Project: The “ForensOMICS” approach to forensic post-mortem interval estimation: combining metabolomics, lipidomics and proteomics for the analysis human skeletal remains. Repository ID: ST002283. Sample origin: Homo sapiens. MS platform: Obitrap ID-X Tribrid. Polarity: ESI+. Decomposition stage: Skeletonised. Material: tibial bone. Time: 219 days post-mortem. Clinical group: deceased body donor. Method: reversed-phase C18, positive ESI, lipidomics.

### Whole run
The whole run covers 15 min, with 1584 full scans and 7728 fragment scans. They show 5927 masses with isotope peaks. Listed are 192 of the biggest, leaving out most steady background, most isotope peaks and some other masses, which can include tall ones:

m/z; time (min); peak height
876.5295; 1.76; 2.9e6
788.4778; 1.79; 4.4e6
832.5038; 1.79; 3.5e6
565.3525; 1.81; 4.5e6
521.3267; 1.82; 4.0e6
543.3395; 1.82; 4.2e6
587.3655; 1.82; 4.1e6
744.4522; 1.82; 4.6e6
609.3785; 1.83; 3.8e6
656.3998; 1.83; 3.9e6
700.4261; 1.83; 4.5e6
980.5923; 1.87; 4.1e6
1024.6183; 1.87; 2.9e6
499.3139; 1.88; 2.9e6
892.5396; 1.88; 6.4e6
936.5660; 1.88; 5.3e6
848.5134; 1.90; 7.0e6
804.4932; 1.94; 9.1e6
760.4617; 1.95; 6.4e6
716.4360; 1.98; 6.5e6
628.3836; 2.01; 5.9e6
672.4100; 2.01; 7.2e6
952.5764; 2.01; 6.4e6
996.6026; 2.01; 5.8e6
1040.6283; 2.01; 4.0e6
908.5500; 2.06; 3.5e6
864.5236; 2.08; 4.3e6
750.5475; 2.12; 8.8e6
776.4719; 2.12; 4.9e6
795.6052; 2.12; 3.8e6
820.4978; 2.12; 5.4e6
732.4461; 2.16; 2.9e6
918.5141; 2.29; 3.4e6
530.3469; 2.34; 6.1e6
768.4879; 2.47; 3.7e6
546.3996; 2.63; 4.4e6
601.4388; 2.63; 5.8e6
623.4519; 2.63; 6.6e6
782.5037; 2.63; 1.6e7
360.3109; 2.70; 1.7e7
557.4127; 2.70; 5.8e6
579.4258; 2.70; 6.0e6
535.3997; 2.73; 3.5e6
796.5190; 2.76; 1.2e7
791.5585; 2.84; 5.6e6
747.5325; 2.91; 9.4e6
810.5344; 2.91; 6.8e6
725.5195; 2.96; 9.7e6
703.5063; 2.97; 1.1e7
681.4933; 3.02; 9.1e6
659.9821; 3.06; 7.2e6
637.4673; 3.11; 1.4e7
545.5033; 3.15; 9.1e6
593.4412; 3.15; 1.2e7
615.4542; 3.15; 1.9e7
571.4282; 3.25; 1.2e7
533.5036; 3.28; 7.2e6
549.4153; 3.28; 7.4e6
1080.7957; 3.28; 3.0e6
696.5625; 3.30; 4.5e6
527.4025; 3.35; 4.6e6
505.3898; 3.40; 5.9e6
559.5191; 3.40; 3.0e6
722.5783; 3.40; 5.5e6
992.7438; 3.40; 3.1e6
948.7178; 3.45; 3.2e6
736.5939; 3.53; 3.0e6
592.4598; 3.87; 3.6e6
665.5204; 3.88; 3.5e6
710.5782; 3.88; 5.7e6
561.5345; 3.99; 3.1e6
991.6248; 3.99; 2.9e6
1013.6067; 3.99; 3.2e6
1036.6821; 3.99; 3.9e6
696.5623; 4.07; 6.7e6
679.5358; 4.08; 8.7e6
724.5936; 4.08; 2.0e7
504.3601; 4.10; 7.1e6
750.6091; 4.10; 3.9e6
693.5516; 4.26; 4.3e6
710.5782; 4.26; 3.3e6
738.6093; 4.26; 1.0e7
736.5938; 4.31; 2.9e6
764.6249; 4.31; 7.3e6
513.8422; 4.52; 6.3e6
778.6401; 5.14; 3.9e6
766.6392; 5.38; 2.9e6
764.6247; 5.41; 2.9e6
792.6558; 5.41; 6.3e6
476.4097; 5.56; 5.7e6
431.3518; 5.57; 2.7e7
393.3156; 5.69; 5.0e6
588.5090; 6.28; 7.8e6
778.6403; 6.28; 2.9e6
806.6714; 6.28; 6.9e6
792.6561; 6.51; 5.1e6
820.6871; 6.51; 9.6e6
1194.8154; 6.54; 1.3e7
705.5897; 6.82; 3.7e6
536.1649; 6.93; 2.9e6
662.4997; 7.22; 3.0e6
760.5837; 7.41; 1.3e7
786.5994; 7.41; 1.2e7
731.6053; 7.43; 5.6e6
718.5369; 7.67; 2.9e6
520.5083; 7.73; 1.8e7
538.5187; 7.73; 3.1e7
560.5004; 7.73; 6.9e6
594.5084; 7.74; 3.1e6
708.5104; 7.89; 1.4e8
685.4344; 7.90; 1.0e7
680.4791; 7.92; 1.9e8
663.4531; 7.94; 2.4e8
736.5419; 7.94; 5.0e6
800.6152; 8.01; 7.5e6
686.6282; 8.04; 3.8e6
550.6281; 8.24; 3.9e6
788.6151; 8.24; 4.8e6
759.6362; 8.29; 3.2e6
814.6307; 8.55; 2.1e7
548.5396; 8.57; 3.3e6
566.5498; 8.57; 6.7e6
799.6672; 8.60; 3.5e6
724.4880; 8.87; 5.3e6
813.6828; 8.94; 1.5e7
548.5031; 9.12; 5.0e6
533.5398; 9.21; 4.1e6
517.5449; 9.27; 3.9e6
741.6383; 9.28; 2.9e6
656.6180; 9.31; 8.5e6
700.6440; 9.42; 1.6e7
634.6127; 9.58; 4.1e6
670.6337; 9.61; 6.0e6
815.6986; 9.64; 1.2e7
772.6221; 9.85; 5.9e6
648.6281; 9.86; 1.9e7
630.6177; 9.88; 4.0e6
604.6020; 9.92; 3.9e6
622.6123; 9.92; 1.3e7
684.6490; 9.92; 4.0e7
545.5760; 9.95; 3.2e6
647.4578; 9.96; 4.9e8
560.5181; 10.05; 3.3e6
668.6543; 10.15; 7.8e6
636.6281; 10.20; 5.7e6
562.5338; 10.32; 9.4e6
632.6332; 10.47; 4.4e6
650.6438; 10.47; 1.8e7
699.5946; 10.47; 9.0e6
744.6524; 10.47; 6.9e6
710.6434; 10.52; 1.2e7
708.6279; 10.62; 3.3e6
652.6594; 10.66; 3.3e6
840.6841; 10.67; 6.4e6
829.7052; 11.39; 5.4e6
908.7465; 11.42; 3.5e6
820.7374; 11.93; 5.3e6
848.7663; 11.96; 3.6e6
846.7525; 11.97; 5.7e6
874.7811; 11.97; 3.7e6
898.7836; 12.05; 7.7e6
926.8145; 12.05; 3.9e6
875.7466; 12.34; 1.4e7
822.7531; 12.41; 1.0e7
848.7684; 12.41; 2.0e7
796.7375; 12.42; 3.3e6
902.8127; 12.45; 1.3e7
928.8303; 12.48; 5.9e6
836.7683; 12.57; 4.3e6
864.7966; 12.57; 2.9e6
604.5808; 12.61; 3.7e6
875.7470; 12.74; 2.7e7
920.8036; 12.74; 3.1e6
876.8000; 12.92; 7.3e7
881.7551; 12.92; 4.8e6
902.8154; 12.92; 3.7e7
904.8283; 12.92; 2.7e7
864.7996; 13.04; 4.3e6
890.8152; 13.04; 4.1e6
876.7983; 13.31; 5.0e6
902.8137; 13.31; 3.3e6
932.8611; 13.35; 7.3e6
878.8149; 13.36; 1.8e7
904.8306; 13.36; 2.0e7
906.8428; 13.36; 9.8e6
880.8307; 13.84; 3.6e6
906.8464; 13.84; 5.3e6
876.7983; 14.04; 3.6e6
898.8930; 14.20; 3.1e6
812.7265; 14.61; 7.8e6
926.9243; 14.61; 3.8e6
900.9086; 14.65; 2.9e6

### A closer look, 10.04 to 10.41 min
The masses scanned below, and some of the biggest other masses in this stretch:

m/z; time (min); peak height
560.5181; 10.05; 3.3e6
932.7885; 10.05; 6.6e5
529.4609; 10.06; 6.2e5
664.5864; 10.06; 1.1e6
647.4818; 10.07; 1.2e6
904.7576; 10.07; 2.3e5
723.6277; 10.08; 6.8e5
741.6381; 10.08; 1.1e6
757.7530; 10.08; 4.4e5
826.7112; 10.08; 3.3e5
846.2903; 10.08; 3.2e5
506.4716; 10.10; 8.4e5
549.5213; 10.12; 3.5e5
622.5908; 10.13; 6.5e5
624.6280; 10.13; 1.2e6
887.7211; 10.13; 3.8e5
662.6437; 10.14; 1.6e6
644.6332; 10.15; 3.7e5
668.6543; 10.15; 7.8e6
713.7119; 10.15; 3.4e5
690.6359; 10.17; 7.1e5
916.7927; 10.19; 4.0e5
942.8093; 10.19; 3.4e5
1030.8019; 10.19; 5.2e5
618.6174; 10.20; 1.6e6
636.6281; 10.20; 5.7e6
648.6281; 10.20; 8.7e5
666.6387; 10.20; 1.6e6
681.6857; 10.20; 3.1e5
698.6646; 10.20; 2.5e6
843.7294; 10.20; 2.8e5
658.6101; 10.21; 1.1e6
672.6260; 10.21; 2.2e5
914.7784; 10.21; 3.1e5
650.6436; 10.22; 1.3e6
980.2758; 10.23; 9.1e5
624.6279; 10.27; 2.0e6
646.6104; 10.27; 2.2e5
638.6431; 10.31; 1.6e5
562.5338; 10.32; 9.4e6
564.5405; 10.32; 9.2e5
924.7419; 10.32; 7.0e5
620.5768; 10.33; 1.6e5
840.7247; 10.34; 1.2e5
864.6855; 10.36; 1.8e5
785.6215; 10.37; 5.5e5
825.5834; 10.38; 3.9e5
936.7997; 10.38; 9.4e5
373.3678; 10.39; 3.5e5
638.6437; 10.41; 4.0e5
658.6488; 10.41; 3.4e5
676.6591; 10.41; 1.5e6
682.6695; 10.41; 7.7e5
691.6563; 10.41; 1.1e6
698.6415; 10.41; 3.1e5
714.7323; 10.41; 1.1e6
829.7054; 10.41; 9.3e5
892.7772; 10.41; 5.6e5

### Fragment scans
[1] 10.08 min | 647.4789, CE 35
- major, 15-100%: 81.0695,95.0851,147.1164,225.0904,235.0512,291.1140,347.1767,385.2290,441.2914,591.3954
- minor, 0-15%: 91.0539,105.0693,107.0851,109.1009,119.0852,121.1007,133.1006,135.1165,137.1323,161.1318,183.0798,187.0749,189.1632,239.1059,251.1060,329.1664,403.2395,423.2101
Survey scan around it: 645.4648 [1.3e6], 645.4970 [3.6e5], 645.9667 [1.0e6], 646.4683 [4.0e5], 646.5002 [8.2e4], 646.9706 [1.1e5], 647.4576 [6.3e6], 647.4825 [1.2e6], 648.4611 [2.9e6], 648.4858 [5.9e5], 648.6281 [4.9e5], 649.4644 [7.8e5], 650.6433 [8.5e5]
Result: Low-mass fragments fit 161.1318 C12H17+, 147.1164 C11H15+, 137.1323 C10H17+, 135.1165 C10H15+, 121.1007 C9H13+, 119.0852 C9H11+, 109.1009 C8H13+, 107.0851 C8H11+, 105.0693 C8H9+, 95.0851 C7H11+, 91.0539 C7H7+, 81.0695 C6H9+. The spectrum may be mixed.

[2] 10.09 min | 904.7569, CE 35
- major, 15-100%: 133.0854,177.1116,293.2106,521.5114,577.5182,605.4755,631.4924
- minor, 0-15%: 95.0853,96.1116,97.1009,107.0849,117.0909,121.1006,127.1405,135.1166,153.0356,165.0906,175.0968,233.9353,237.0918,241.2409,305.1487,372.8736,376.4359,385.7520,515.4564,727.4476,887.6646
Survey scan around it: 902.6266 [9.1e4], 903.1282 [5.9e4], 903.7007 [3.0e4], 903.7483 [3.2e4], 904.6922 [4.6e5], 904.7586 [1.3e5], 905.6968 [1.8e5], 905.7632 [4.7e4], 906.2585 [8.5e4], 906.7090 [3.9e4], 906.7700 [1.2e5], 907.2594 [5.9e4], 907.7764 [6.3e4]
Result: Tentative composition C55H102NO8+.
Assigned peaks:
  95.0853 C7H11+
  97.1009 C7H13+
  107.0849 C8H11+
  117.0909 C6H13O2+
  121.1006 C9H13+
  135.1166 C10H15+
  165.0906 C10H13O2+
  175.0968 C8H15O4+
  293.2106 C18H29O3+
  577.5182 C37H69O4+
  605.4755 C37H65O6+
  631.4924 C39H67O6+

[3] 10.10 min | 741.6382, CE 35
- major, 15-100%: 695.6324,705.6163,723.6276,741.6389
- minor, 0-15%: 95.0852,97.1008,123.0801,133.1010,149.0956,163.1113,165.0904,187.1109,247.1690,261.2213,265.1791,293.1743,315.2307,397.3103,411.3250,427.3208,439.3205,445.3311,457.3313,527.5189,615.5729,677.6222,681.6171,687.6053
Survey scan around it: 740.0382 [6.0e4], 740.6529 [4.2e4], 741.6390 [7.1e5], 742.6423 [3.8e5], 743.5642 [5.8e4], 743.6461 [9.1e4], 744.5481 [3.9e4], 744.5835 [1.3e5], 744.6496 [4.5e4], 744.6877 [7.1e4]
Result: Tentative composition C48H85O5+. Estimated probability 0.58.
Assigned peaks:
  95.0852 C7H11+
  149.0956 C10H13O+
  163.1113 C11H15O+
  165.0904 C10H13O2+
  247.1690 C16H23O2+
  265.1791 C16H25O3+
  293.1743 C17H25O4+
  411.3250 C28H43O2+
  427.3208 C28H43O3+
  445.3311 C28H45O4+
  457.3313 C29H45O4+
  677.6222 C47H81O2+ loss of CH2O2 + H2O
  681.6171 C46H81O3+ loss of C2H4O2
  687.6053 C48H79O2+ loss of 3 H2O
  695.6324 C47H83O3+ loss of CH2O2
  705.6163 C48H81O3+ loss of 2 H2O
  723.6276 C48H83O4+ loss of H2O
  741.6389 precursor

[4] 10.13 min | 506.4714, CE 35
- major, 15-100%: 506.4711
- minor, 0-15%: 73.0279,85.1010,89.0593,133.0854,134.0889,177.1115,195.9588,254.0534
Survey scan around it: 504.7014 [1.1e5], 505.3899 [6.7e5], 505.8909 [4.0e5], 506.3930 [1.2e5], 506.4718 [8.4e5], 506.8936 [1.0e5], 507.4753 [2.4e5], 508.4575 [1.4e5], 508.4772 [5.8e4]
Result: Low-mass fragments fit 89.0593 C4H9O2+, 85.1010 C6H13+, 73.0279 C3H5O2+.

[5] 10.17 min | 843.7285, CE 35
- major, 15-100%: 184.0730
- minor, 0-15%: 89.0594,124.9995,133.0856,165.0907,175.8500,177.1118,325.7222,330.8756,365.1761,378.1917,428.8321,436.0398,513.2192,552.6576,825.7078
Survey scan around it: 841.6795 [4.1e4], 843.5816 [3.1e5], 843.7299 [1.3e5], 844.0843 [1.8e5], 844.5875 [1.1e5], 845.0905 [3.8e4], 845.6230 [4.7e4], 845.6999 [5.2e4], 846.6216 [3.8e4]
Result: Lipid SM 44:1;O2 (C49H99N2O6P, [M+H]+); chains and positions are not fixed. Estimated probability 0.94.
Assigned peaks:
  124.9995 C2H6O4P+
  184.0730 C5H15NO4P+

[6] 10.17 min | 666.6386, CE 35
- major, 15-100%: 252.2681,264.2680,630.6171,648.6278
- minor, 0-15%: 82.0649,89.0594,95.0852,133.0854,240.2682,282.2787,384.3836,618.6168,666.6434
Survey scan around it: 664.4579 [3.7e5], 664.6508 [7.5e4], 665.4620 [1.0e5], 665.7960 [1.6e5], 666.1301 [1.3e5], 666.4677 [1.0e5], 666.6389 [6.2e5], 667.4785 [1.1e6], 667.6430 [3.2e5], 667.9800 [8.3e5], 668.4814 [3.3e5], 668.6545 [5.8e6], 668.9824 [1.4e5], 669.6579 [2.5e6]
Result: Level 3: C42H83NO4 | [M+H]+ | Cer 42:1;O3 or isomer. Only the total of carbons and double bonds is known. (ceramide).
Assigned peaks:
  252.2681 C17H34N+
  264.2680 C18H34N+
  282.2787 C18H36NO+
  384.3836 C24H50NO2+
  618.6168 C41H80NO2+ loss of CH4O2
  630.6171 C42H80NO2+ loss of 2 H2O
  648.6278 C42H82NO3+ loss of H2O
  666.6434 precursor

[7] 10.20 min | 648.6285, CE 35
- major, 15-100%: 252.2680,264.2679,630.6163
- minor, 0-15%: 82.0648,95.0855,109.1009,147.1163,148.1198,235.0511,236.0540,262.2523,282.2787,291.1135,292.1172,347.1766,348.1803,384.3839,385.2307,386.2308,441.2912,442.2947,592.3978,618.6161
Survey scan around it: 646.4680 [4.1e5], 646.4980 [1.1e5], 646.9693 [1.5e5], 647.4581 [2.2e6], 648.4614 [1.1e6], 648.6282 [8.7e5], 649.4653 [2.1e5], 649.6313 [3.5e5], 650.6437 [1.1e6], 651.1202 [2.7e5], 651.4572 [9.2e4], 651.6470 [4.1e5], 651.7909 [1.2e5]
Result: Appears at about the same time as scan 6, and the two masses fit one molecule, C42H83NO4, as [M+H]+ there and [M+H-H2O]+ here. That would make the ion C42H82NO3+.
Assigned peaks:
  82.0648 C5H8N+
  147.1163 C11H15+
  252.2680 C17H34N+
  262.2523 C18H32N+
  264.2679 C18H34N+
  282.2787 C18H36NO+
  618.6161 C41H80NO2+ loss of CH2O
  630.6163 C42H80NO2+ loss of H2O

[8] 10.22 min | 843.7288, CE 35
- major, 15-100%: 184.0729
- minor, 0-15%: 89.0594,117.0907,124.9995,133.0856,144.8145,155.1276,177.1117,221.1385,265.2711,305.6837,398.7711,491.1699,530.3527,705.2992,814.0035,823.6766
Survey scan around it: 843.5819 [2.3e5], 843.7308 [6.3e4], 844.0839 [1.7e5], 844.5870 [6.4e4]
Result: C49H100N2O6P+; most likely C49H99N2O6P as [M+H]+. No structure assigned. Estimated probability 1.00. Class: Sphingolipids.
Assigned peaks:
  124.9995 C2H6O4P+
  184.0729 C5H15NO4P+

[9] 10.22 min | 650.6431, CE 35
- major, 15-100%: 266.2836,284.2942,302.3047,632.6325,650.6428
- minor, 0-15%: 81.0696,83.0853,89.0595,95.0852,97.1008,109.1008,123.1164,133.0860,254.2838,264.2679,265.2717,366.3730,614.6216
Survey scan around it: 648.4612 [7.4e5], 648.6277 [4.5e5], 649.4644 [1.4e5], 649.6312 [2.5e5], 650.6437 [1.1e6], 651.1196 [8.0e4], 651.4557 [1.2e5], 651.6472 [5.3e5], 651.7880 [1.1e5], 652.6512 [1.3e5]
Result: The ion is C42H84NO3+. Estimated probability 1.00. Class: Sphingolipids.
Assigned peaks:
  81.0696 C6H9+
  83.0853 C6H11+
  95.0852 C7H11+
  97.1008 C7H13+
  109.1008 C8H13+
  254.2838 C17H36N+
  264.2679 C18H34N+
  266.2836 C18H36N+
  284.2942 C18H38NO+
  302.3047 C18H40NO2+
  614.6216 C42H80NO+ loss of 2 H2O
  632.6325 C42H82NO2+ loss of H2O
  650.6428 precursor

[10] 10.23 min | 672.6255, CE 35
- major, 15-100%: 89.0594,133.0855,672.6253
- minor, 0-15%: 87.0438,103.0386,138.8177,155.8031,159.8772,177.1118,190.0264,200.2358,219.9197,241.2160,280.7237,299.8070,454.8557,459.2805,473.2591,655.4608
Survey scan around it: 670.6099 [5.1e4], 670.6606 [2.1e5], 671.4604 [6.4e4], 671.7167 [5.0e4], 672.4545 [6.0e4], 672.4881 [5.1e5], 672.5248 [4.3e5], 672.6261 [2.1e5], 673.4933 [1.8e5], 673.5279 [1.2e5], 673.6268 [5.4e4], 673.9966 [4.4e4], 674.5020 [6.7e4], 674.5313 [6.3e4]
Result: Tentatively the lipid Cer 42:1;O2 (C42H83NO3, [M+Na]+). Another ion of the same compound would help confirm this. Estimated probability 0.62. The spectrum may be mixed.
Assigned peaks:
  87.0438 C4H7O2+
  103.0386 C4H7O3+
  200.2358 C13H30N+
  241.2160 C15H29O2+
  672.6253 precursor

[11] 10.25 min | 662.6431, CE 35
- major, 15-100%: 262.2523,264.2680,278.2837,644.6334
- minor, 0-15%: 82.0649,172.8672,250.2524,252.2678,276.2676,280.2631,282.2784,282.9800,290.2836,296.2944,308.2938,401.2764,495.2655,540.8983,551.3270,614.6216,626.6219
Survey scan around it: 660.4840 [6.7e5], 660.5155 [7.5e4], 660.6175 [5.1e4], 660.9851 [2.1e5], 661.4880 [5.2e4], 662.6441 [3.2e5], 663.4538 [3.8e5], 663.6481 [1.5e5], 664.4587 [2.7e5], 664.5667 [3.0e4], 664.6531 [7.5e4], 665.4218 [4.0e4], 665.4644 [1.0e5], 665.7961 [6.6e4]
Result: ceramide; Cer 43:2;O2; C43H83NO3; [M+H]+.
Assigned peaks:
  82.0649 C5H8N+
  250.2524 C17H32N+
  252.2678 C17H34N+
  262.2523 C18H32N+
  264.2680 C18H34N+
  276.2676 C19H34N+
  278.2837 C19H36N+
  282.2784 C18H36NO+
  290.2836 C20H36N+
  614.6216 C42H80NO+ loss of CH4O2
  626.6219 C43H80NO+ loss of 2 H2O
  644.6334 C43H82NO2+ loss of H2O

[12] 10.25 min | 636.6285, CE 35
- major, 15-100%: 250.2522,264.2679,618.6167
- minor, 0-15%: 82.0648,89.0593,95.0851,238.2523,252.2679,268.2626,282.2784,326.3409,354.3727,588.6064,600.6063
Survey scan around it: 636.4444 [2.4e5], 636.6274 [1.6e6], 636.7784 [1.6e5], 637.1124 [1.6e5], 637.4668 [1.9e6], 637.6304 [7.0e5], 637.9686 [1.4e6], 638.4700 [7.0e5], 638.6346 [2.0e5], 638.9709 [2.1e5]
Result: Lipid: Cer 41:1;O2 (C41H81NO3, [M+H]+).
Assigned peaks:
  82.0648 C5H8N+
  250.2522 C17H32N+
  252.2679 C17H34N+
  264.2679 C18H34N+
  268.2626 C17H34NO+
  282.2784 C18H36NO+
  600.6063 C41H78NO+ loss of 2 H2O
  618.6167 C41H80NO2+ loss of H2O

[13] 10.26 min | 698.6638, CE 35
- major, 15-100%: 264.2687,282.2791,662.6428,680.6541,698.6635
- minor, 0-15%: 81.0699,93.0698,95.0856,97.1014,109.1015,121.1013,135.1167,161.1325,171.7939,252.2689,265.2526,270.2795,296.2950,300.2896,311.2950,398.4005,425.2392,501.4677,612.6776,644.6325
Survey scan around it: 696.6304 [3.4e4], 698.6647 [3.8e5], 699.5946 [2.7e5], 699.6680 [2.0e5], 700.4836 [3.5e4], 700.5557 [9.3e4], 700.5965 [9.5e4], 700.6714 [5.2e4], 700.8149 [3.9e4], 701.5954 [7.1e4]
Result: C43H88NO5+; most likely C43H87NO5 as [M+H]+. No structure assigned. Estimated probability 0.98.
Assigned peaks:
  95.0856 C7H11+
  264.2687 C18H34N+
  265.2526 C18H33O+
  282.2791 C18H36NO+
  296.2950 C19H38NO+
  300.2896 C18H38NO2+
  644.6325 C43H82NO2+ loss of 3 H2O
  662.6428 C43H84NO3+ loss of 2 H2O
  680.6541 C43H86NO4+ loss of H2O
  698.6635 precursor

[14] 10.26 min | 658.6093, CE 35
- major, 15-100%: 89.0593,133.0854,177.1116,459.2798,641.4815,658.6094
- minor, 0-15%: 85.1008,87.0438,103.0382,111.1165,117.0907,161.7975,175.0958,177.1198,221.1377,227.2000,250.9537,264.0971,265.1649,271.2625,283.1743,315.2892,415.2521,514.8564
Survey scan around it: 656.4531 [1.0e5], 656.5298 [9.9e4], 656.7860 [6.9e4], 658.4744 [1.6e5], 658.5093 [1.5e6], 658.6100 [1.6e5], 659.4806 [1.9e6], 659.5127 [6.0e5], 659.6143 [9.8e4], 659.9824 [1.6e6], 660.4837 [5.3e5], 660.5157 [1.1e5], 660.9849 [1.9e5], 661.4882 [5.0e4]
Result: Elutes with scan 12, and the two masses fit one molecule, C41H81NO3, as [M+H]+ there and [M+Na]+ here. Lipid Cer 41:1;O2 (C41H81NO3, [M+Na]+); chains and positions are not fixed. Another ion of the same compound would help confirm this. Estimated probability 0.93.
Assigned peaks:
  85.1008 C6H13+
  87.0438 C4H7O2+
  103.0382 C4H7O3+
  117.0907 C6H13O2+
  227.2000 C14H27O2+
  271.2625 C17H35O2+
  315.2892 C19H39O3+
  658.6094 precursor

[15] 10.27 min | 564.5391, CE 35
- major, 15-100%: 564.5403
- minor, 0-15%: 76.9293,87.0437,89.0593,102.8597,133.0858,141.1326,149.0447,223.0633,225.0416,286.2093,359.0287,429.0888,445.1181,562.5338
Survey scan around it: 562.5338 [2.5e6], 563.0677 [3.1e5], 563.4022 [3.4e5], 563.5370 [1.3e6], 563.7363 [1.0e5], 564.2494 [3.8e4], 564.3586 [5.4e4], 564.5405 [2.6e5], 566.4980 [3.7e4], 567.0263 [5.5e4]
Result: Low-mass fragments fit 89.0593 C4H9O2+, 87.0437 C4H7O2+.

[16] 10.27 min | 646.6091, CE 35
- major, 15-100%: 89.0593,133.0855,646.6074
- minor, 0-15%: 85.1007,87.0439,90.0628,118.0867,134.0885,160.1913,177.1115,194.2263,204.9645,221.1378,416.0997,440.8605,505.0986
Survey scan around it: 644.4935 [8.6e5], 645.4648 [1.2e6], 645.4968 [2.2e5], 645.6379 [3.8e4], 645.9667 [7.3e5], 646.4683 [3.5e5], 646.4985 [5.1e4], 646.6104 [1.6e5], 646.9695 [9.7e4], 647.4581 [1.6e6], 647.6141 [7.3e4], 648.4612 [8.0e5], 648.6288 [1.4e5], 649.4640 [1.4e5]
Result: Likely the lipid Cer 40:0;O2 (C40H81NO3, [M+Na]+). Another ion of the same compound would help confirm this. Estimated probability 0.90. The spectrum may be mixed.
Assigned peaks:
  85.1007 C6H13+
  87.0439 C4H7O2+
  118.0867 C5H12NO2+
  646.6074 precursor

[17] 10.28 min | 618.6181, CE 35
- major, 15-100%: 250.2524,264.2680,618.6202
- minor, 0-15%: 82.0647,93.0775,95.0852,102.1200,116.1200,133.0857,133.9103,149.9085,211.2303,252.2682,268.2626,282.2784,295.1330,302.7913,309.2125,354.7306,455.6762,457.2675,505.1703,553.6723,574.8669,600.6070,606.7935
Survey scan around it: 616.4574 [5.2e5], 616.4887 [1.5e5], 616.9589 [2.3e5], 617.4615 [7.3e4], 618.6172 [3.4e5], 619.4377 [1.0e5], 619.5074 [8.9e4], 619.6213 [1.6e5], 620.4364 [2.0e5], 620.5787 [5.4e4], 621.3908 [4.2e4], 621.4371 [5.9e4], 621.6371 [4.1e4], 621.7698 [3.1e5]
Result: Comes out with scan 12, and together they fit one molecule, C41H81NO3, as [M+H]+ there and [M+H-H2O]+ here. The ion is then C41H80NO2+.
Assigned peaks:
  82.0647 C5H8N+
  95.0852 C7H11+
  250.2524 C17H32N+
  252.2682 C17H34N+
  264.2680 C18H34N+
  268.2626 C17H34NO+
  282.2784 C18H36NO+
  600.6070 C41H78NO+ loss of H2O
  618.6202 precursor

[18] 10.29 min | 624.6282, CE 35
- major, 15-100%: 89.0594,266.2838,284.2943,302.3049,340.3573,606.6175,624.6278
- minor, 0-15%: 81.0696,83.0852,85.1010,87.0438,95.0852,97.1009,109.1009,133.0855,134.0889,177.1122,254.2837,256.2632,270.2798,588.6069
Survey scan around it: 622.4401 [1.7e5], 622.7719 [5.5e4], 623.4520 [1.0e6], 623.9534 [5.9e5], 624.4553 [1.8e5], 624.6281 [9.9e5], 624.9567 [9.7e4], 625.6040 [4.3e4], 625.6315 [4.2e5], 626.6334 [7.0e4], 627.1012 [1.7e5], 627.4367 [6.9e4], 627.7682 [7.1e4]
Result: Cer 40:0;O2, C40H81NO3, [M+H]+ (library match). Only the total of carbons and double bonds is known. Class: ceramide.
Assigned peaks:
  95.0852 C7H11+
  97.1009 C7H13+
  109.1009 C8H13+
  254.2837 C17H36N+
  266.2838 C18H36N+
  284.2943 C18H38NO+
  302.3049 C18H40NO2+
  340.3573 C22H46NO+
  588.6069 C40H78NO+ loss of 2 H2O
  606.6175 C40H80NO2+ loss of H2O
  624.6278 precursor

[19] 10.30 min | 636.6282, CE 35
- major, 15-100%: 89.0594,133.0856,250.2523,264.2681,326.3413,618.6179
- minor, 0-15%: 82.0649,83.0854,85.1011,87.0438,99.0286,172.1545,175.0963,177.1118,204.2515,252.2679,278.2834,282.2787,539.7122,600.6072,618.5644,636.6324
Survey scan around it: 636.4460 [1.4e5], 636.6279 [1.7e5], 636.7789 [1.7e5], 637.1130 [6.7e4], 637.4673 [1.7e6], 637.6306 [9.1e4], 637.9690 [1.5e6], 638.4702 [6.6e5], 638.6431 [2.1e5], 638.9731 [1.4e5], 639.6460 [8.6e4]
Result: Lipid Cer 41:1;O2 (C41H81NO3, [M+H]+); chains and positions are not fixed. Estimated probability 0.97.
Assigned peaks:
  87.0438 C4H7O2+
  250.2523 C17H32N+
  252.2679 C17H34N+
  264.2681 C18H34N+
  282.2787 C18H36NO+
  326.3413 C21H44NO+
  600.6072 C41H78NO+ loss of 2 H2O
  618.6179 C41H80NO2+ loss of H2O
  636.6324 precursor

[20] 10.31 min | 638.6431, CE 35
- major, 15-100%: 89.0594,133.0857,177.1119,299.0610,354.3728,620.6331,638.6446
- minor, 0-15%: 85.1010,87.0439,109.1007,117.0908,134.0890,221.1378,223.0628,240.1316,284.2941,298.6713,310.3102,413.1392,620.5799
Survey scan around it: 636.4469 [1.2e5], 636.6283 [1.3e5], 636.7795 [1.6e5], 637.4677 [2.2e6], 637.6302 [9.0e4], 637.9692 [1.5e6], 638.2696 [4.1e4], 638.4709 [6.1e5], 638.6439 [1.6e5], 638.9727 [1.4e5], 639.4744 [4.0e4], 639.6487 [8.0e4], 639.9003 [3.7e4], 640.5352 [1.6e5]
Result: C41H84NO3+; most likely C41H83NO3 as [M+H]+. No structure assigned. Estimated probability 0.97. Class: Sphingolipids.
Assigned peaks:
  85.1010 C6H13+
  87.0439 C4H7O2+
  109.1007 C8H13+
  117.0908 C6H13O2+
  284.2941 C18H38NO+
  310.3102 C20H40NO+
  354.3728 C23H48NO+
  620.6331 C41H82NO2+ loss of H2O
  638.6446 precursor

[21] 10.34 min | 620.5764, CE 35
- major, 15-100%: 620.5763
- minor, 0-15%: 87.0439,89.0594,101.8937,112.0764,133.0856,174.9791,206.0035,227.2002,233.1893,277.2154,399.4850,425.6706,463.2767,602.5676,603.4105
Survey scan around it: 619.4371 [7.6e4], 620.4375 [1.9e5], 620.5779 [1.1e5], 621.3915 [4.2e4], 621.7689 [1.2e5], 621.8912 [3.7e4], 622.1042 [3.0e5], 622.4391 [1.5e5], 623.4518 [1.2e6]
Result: Low-mass fragments fit 89.0594 C4H9O2+, 87.0439 C4H7O2+. The spectrum may be mixed.

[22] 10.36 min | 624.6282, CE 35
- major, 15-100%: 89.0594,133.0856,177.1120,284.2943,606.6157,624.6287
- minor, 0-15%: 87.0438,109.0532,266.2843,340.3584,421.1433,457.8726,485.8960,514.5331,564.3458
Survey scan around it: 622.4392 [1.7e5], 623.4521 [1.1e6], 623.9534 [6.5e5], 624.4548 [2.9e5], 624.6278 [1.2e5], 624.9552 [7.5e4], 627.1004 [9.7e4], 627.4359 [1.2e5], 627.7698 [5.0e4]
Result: C40H82NO3+; most likely C40H81NO3 as [M+H]+. No structure assigned. Estimated probability 0.95. Class: Sphingolipids.
Assigned peaks:
  87.0438 C4H7O2+
  266.2843 C18H36N+
  284.2943 C18H38NO+
  606.6157 C40H80NO2+ loss of H2O
  624.6287 precursor

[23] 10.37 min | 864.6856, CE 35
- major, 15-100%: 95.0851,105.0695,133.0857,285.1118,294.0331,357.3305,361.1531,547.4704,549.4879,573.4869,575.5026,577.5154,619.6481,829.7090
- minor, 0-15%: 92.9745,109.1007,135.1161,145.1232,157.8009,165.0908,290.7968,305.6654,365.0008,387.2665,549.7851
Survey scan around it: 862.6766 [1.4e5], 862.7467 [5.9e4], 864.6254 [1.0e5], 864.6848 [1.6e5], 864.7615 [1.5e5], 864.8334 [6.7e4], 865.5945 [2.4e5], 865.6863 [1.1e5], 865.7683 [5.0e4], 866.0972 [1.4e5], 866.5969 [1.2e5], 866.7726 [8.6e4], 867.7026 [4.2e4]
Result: Low-mass fragments fit 165.0908 C10H13O2+, 135.1161 C10H15+, 109.1007 C8H13+, 105.0695 C8H9+, 95.0851 C7H11+. The spectrum may be mixed.

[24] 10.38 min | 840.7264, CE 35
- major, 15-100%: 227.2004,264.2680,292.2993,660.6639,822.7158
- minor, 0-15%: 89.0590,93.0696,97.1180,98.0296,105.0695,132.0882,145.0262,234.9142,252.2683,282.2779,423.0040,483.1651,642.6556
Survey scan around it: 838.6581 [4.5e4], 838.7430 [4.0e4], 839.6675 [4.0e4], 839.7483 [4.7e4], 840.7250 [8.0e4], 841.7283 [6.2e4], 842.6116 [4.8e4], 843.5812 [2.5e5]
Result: Lipid: HexCer 18:1;O2/26:0 (C50H97NO8, [M+H]+). Double-bond positions are not determined.
Assigned peaks:
  93.0696 C7H9+
  105.0695 C8H9+
  227.2004 C14H27O2+
  252.2683 C17H34N+
  264.2680 C18H34N+
  282.2779 C18H36NO+
  292.2993 C20H38N+
  660.6639 C44H86NO2+ loss of C6H12O6
  822.7158 C50H96NO7+ loss of H2O

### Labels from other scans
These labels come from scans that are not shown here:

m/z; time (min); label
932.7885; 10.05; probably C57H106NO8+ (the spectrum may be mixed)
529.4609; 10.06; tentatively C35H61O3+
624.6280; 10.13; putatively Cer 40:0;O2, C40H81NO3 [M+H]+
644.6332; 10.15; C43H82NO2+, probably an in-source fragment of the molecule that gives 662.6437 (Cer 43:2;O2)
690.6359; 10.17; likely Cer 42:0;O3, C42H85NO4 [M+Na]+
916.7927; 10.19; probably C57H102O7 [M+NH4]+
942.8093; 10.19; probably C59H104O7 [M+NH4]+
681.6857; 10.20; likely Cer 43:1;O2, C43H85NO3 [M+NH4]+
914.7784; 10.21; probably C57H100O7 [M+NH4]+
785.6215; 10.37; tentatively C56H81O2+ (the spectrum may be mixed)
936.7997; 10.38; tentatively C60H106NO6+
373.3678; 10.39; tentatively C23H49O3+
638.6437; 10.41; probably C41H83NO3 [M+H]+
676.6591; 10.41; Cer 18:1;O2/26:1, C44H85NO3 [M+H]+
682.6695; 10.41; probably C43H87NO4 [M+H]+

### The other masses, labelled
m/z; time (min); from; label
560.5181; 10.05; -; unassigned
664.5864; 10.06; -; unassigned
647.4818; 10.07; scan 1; unassigned
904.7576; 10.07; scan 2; tentatively C55H102NO8+
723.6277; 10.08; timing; probably an in-source fragment of the molecule that gives 741.6381 (tentatively C48H85O5+)
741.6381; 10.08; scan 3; tentatively C48H85O5+
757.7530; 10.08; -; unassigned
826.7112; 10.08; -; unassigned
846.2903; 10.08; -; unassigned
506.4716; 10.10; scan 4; unassigned
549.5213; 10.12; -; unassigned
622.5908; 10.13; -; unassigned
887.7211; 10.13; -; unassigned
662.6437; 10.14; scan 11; Cer 43:2;O2, C43H83NO3 [M+H]+
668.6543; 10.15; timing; probably [M+H]+ of the molecule that gives 690.6359 (likely Cer 42:0;O3)
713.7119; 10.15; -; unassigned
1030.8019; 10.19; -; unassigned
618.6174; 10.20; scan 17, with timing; probably [M+H-H2O]+ of the molecule that gives 636.6281 (Cer 41:1;O2)
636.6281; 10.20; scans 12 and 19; Cer 41:1;O2, C41H81NO3 [M+H]+
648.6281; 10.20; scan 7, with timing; probably [M+H-H2O]+ of the molecule that gives 666.6387 (tentatively Cer 42:1;O3 or an isomer)
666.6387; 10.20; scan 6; tentatively Cer 42:1;O3 or an isomer, C42H83NO4 [M+H]+
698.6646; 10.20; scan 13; probably C43H87NO5 [M+H]+
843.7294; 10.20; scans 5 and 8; SM 44:1;O2, C49H99N2O6P [M+H]+
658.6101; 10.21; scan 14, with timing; probably [M+Na]+ of the molecule that gives 636.6281 (Cer 41:1;O2)
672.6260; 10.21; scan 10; tentatively Cer 42:1;O2, C42H83NO3 [M+Na]+ (the spectrum may be mixed)
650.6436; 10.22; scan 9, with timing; probably [M+H]+ of the molecule that gives 672.6260 (tentatively Cer 42:1;O2)
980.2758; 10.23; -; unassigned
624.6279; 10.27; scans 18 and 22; putatively Cer 40:0;O2, C40H81NO3 [M+H]+
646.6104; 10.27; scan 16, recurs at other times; likely Cer 40:0;O2, C40H81NO3 [M+Na]+ (the spectrum may be mixed) (perhaps background, or a peak's tail)
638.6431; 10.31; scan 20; probably C41H83NO3 [M+H]+
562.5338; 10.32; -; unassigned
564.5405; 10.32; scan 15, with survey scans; probably an isotope peak of 562.5338
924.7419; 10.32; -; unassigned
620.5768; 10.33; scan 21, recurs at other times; unassigned (perhaps background, or a peak's tail)
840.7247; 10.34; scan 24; HexCer 18:1;O2/26:0, C50H97NO8 [M+H]+
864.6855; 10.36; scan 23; unassigned
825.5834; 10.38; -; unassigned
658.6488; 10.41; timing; probably [M+H-H2O]+ of the molecule that gives 676.6591 (Cer 18:1;O2/26:1)
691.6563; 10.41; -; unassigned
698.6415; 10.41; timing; probably [M+Na]+ of the molecule that gives 676.6591 (Cer 18:1;O2/26:1)
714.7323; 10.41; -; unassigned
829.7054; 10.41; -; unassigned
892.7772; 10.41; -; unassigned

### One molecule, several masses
- At 10.14 min, 2 masses probably come from one molecule, Cer 43:2;O2 (C43H83NO3): 662.6437 [M+H]+ and 644.6332 fragment.
- At 10.17 min, 2 masses probably come from one molecule, likely Cer 42:0;O3 (C42H85NO4): 690.6359 [M+Na]+ and 668.6543 [M+H]+.
- At 10.20 min, 3 masses probably come from one molecule, Cer 41:1;O2 (C41H81NO3): 636.6281 [M+H]+, 658.6101 [M+Na]+ and 618.6174 [M+H-H2O]+.
- At 10.20 min, 2 masses probably come from one molecule, tentatively Cer 42:1;O3 or an isomer (C42H83NO4): 666.6387 [M+H]+ and 648.6281 [M+H-H2O]+.
- At 10.21 min, 2 masses probably come from one molecule, tentatively Cer 42:1;O2 (C42H83NO3): 672.6260 [M+Na]+ and 650.6436 [M+H]+.
- At 10.41 min, 3 masses probably come from one molecule, Cer 18:1;O2/26:1 (C44H85NO3): 676.6591 [M+H]+, 698.6415 [M+Na]+ and 658.6488 [M+H-H2O]+.